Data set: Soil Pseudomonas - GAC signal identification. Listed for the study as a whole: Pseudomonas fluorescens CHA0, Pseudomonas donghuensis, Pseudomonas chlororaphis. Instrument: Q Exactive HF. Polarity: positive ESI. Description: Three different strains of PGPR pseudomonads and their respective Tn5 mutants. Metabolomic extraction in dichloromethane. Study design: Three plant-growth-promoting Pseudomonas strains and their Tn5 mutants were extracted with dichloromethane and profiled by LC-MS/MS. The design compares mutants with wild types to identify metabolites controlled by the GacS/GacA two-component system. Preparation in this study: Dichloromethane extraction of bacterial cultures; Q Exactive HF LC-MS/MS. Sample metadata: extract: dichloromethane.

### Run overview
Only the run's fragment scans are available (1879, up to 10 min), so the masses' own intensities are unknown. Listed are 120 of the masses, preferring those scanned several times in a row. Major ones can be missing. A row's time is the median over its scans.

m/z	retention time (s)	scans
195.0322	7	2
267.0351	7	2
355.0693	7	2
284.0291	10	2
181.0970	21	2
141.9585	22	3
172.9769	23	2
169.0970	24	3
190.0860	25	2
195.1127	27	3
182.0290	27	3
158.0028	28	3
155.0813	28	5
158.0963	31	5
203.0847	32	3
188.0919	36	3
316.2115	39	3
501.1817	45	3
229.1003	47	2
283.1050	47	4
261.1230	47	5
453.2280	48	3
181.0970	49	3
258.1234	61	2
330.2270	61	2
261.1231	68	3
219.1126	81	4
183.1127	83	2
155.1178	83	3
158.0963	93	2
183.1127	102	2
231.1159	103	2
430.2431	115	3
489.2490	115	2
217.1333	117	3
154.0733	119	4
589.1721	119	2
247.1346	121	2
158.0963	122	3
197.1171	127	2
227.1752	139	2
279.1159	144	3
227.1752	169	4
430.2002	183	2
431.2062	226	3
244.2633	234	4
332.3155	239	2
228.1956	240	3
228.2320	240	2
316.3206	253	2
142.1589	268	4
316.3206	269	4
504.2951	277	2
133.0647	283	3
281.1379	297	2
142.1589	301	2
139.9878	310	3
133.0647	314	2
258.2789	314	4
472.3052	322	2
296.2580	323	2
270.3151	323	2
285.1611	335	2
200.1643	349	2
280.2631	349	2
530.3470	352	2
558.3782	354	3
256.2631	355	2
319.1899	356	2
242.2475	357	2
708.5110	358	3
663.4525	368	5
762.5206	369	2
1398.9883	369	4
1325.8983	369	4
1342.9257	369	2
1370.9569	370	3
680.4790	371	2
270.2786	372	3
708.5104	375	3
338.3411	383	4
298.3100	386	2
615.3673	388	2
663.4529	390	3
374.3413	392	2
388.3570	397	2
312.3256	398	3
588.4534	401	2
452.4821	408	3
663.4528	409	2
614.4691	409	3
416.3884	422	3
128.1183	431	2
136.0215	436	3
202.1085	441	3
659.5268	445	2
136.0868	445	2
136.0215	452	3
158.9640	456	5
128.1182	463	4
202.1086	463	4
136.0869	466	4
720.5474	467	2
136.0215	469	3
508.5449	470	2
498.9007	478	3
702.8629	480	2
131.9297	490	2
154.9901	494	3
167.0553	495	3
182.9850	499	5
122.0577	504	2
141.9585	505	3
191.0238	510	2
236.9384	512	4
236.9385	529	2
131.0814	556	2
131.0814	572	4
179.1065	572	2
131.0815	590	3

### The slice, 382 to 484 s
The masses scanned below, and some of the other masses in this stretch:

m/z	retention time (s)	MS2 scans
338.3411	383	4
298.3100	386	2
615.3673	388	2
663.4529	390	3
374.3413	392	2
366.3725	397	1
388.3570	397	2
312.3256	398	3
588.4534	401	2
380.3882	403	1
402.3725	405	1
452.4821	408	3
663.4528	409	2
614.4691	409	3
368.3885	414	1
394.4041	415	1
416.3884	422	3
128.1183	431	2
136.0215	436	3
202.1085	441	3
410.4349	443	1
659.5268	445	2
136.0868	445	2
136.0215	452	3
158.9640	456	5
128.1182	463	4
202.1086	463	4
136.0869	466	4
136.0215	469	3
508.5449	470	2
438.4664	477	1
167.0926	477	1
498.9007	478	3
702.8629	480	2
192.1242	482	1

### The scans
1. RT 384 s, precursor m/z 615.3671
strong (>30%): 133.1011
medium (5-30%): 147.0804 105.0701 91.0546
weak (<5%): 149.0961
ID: Formula candidates: C39H51O6+, score 0.83. Top candidate: [M+H]+ of C39H50O6. Assuming C39H51O6+: fragment formulas: 147.0804 C10H11O+, 133.1011 C10H13+, 105.0701 C8H9+, 91.0546 C7H7+.

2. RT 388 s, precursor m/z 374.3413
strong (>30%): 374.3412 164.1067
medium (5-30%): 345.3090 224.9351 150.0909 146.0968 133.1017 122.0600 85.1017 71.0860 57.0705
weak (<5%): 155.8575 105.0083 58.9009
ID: Ion C25H44NO+, likely [M+H]+ of C25H43NO; structure open. Estimated probability 0.93.
Assigned peaks: m/z 57.0705 C4H9+ | m/z 71.0860 C5H11+ | m/z 85.1017 C6H13+ | m/z 122.0600 C7H8NO+ | m/z 133.1017 C10H13+ | m/z 146.0968 C10H12N+ | m/z 150.0909 C9H12NO+ | m/z 164.1067 C10H14NO+ | m/z 374.3412 C25H44NO+ (precursor)

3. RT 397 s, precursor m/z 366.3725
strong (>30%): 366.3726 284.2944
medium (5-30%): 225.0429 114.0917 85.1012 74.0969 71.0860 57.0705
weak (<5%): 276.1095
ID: The ion is C24H48NO+. Estimated probability 0.97. Class: Carboxylic acids and derivatives.
Assigned peaks: m/z 57.0705 C4H9+ | m/z 71.0860 C5H11+ | m/z 74.0969 C4H12N+ | m/z 85.1012 C6H13+ | m/z 114.0917 C6H12NO+ | m/z 284.2944 C18H38NO+ (loss of C6H10) | m/z 366.3726 C24H48NO+ (precursor)
Candidates for C24H47NO [M+H]+, with the chance of each: 0.20 CCCCCCCCCCCCCCCCCCNC(=O)C1CCCC1 (in silico) | 0.80 none of these

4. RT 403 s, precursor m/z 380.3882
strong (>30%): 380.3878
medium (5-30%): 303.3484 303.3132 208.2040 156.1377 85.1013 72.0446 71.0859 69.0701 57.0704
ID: The ion is C25H50NO+. Estimated probability 1.00.
Assigned peaks: m/z 57.0704 C4H9+ | m/z 69.0701 C5H9+ | m/z 71.0859 C5H11+ | m/z 72.0446 C3H6NO+ | m/z 85.1013 C6H13+ | m/z 156.1377 C9H18NO+ | m/z 380.3878 C25H50NO+ (precursor)

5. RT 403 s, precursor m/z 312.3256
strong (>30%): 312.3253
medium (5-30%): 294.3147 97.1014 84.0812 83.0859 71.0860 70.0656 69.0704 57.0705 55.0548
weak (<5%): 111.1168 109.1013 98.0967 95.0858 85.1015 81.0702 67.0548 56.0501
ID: Ion C20H42NO+, likely [M+H]+ of C20H41NO; structure open. Estimated probability 0.90.
Assigned peaks: m/z 55.0548 C4H7+ | m/z 56.0501 C3H6N+ | m/z 57.0705 C4H9+ | m/z 67.0548 C5H7+ | m/z 69.0704 C5H9+ | m/z 70.0656 C4H8N+ | m/z 71.0860 C5H11+ | m/z 81.0702 C6H9+ | m/z 83.0859 C6H11+ | m/z 84.0812 C5H10N+ | m/z 85.1015 C6H13+ | m/z 95.0858 C7H11+ | m/z 97.1014 C7H13+ | m/z 98.0967 C6H12N+ | m/z 109.1013 C8H13+ | m/z 111.1168 C8H15+ | m/z 294.3147 C20H40N+ (loss of H2O) | m/z 312.3253 C20H42NO+ (precursor)

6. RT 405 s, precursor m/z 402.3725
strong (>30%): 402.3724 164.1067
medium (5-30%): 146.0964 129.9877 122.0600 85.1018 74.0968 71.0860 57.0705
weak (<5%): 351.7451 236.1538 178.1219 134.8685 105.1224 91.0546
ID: Ion C27H48NO+, likely [M+H]+ of C27H47NO; structure open. Estimated probability 0.94.
Assigned peaks: m/z 57.0705 C4H9+ | m/z 71.0860 C5H11+ | m/z 74.0968 C4H12N+ | m/z 85.1018 C6H13+ | m/z 91.0546 C7H7+ | m/z 122.0600 C7H8NO+ | m/z 146.0964 C10H12N+ | m/z 164.1067 C10H14NO+ | m/z 178.1219 C11H16NO+ | m/z 402.3724 C27H48NO+ (precursor)

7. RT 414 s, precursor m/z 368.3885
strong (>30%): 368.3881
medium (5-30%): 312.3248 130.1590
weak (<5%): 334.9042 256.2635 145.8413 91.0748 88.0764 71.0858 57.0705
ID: Ion C24H50NO+, likely [M+H]+ of C24H49NO; structure open. Estimated probability 0.97. Class: Fatty Acyls.
Assigned peaks: m/z 57.0705 C4H9+ | m/z 71.0858 C5H11+ | m/z 88.0764 C4H10NO+ | m/z 130.1590 C8H20N+ | m/z 256.2635 C16H34NO+ | m/z 368.3881 C24H50NO+ (precursor)
Candidates for C24H49NO [M+H]+, with the chance of each: 0.50 N,N-dibutylhexadecanamide, CCCCCCCCCCCCCCCC(=O)N(CCCC)CCCC | 0.50 none of these

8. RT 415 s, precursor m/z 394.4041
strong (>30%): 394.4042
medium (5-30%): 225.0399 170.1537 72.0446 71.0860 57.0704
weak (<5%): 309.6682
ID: The ion is C26H52NO+. Estimated probability 0.99.
Assigned peaks: m/z 57.0704 C4H9+ | m/z 71.0860 C5H11+ | m/z 72.0446 C3H6NO+ | m/z 170.1537 C10H20NO+ | m/z 394.4042 C26H52NO+ (precursor)
Candidates for C26H51NO [M+H]+, with the chance of each: 0.13 N-tricosylprop-2-enamide, C=CC(=O)NCCCCCCCCCCCCCCCCCCCCCCC | 0.87 none of these

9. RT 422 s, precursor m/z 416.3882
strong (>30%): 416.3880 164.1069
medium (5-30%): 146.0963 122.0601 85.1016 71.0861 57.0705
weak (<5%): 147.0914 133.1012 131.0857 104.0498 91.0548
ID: Ion C28H50NO+, likely [M+H]+ of C28H49NO; structure open. Estimated probability 0.94.
Assigned peaks: m/z 57.0705 C4H9+ | m/z 71.0861 C5H11+ | m/z 85.1016 C6H13+ | m/z 122.0601 C7H8NO+ | m/z 133.1012 C10H13+ | m/z 146.0963 C10H12N+ | m/z 164.1069 C10H14NO+ | m/z 416.3880 C28H50NO+ (precursor)

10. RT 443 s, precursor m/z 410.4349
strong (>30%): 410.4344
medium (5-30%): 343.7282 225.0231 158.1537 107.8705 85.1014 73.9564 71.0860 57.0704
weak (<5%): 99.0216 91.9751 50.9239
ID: Ion C27H56NO+, likely [M+H]+ of C27H55NO; structure open. Estimated probability 0.93.
Assigned peaks: m/z 57.0704 C4H9+ | m/z 71.0860 C5H11+ | m/z 85.1014 C6H13+ | m/z 158.1537 C9H20NO+ | m/z 410.4344 C27H56NO+ (precursor)
Candidates for C27H55NO [M+H]+, with the chance of each: 0.12 N-octadecylnonanamide, CCCCCCCCCCCCCCCCCCNC(=O)CCCCCCCC | 0.88 none of these

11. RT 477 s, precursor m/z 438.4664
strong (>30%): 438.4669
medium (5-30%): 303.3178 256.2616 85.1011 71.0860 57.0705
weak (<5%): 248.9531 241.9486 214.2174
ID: Ion C29H60NO+, likely [M+H]+ of C29H59NO; structure open. Estimated probability 0.85.
Assigned peaks: m/z 57.0705 C4H9+ | m/z 71.0860 C5H11+ | m/z 85.1011 C6H13+ | m/z 214.2174 C13H28NO+ | m/z 438.4669 C29H60NO+ (precursor)

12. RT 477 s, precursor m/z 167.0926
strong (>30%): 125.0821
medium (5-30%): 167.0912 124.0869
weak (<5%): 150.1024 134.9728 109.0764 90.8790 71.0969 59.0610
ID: Ion C7H11N4O+, likely [M+H]+ of C7H10N4O; structure open. Estimated probability 0.94. Class: Organonitrogen compounds.
Assigned peaks: m/z 124.0869 C6H10N3+ (loss of HNCO) | m/z 125.0821 C5H9N4+ (loss of C2H2O) | m/z 167.0912 C7H11N4O+ (precursor)
Candidates for C7H10N4O [M+H]+, with the chance of each: 0.06 CC(=O)Nc1nc(C)nc(C)n1 (in silico) | 0.05 CC(=O)Nc1nnc(C)c(C)n1 (in silico) | 0.04 N-[6-(methylamino)pyrimidin-4-yl]acetamide, CNc1cc(NC(C)=O)ncn1 | 0.85 none of these

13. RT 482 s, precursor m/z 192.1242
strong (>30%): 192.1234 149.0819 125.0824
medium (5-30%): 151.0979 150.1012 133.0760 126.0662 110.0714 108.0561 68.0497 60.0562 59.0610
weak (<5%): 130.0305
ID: The ion is C9H14N5+. Estimated probability 0.93.
Assigned peaks: m/z 59.0610 C2H7N2+ | m/z 68.0497 C4H6N+ | m/z 108.0561 C5H6N3+ (loss of C4H8N2) | m/z 110.0714 C5H8N3+ (loss of C4H6N2) | m/z 125.0824 C5H9N4+ (loss of C4H5N) | m/z 133.0760 C8H9N2+ (loss of CH5N3) | m/z 149.0819 C7H9N4+ (loss of C2H5N) | m/z 151.0979 C7H11N4+ (loss of C2H3N) | m/z 192.1234 C9H14N5+ (precursor)

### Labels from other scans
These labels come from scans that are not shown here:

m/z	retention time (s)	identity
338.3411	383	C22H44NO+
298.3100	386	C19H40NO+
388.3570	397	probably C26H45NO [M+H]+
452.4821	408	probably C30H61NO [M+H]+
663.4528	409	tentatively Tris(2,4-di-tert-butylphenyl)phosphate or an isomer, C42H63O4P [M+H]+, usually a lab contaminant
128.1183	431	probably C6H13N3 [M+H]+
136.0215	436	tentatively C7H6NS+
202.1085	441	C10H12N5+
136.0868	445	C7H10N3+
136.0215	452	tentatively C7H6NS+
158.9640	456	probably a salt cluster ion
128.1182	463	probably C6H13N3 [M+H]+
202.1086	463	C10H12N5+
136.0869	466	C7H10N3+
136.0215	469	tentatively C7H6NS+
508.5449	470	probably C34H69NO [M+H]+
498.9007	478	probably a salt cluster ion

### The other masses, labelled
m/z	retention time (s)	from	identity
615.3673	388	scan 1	unknown
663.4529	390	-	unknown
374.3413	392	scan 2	probably C25H43NO [M+H]+
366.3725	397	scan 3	C24H48NO+
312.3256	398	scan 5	probably C20H41NO [M+H]+
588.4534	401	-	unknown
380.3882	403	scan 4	C25H50NO+
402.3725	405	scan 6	probably C27H47NO [M+H]+
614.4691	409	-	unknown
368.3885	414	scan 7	probably C24H49NO [M+H]+
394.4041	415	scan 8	C26H52NO+
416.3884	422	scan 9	probably C28H49NO [M+H]+
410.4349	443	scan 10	probably C27H55NO [M+H]+
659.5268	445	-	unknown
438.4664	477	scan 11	probably C29H59NO [M+H]+
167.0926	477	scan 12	probably C7H10N4O [M+H]+
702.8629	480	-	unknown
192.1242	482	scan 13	C9H14N5+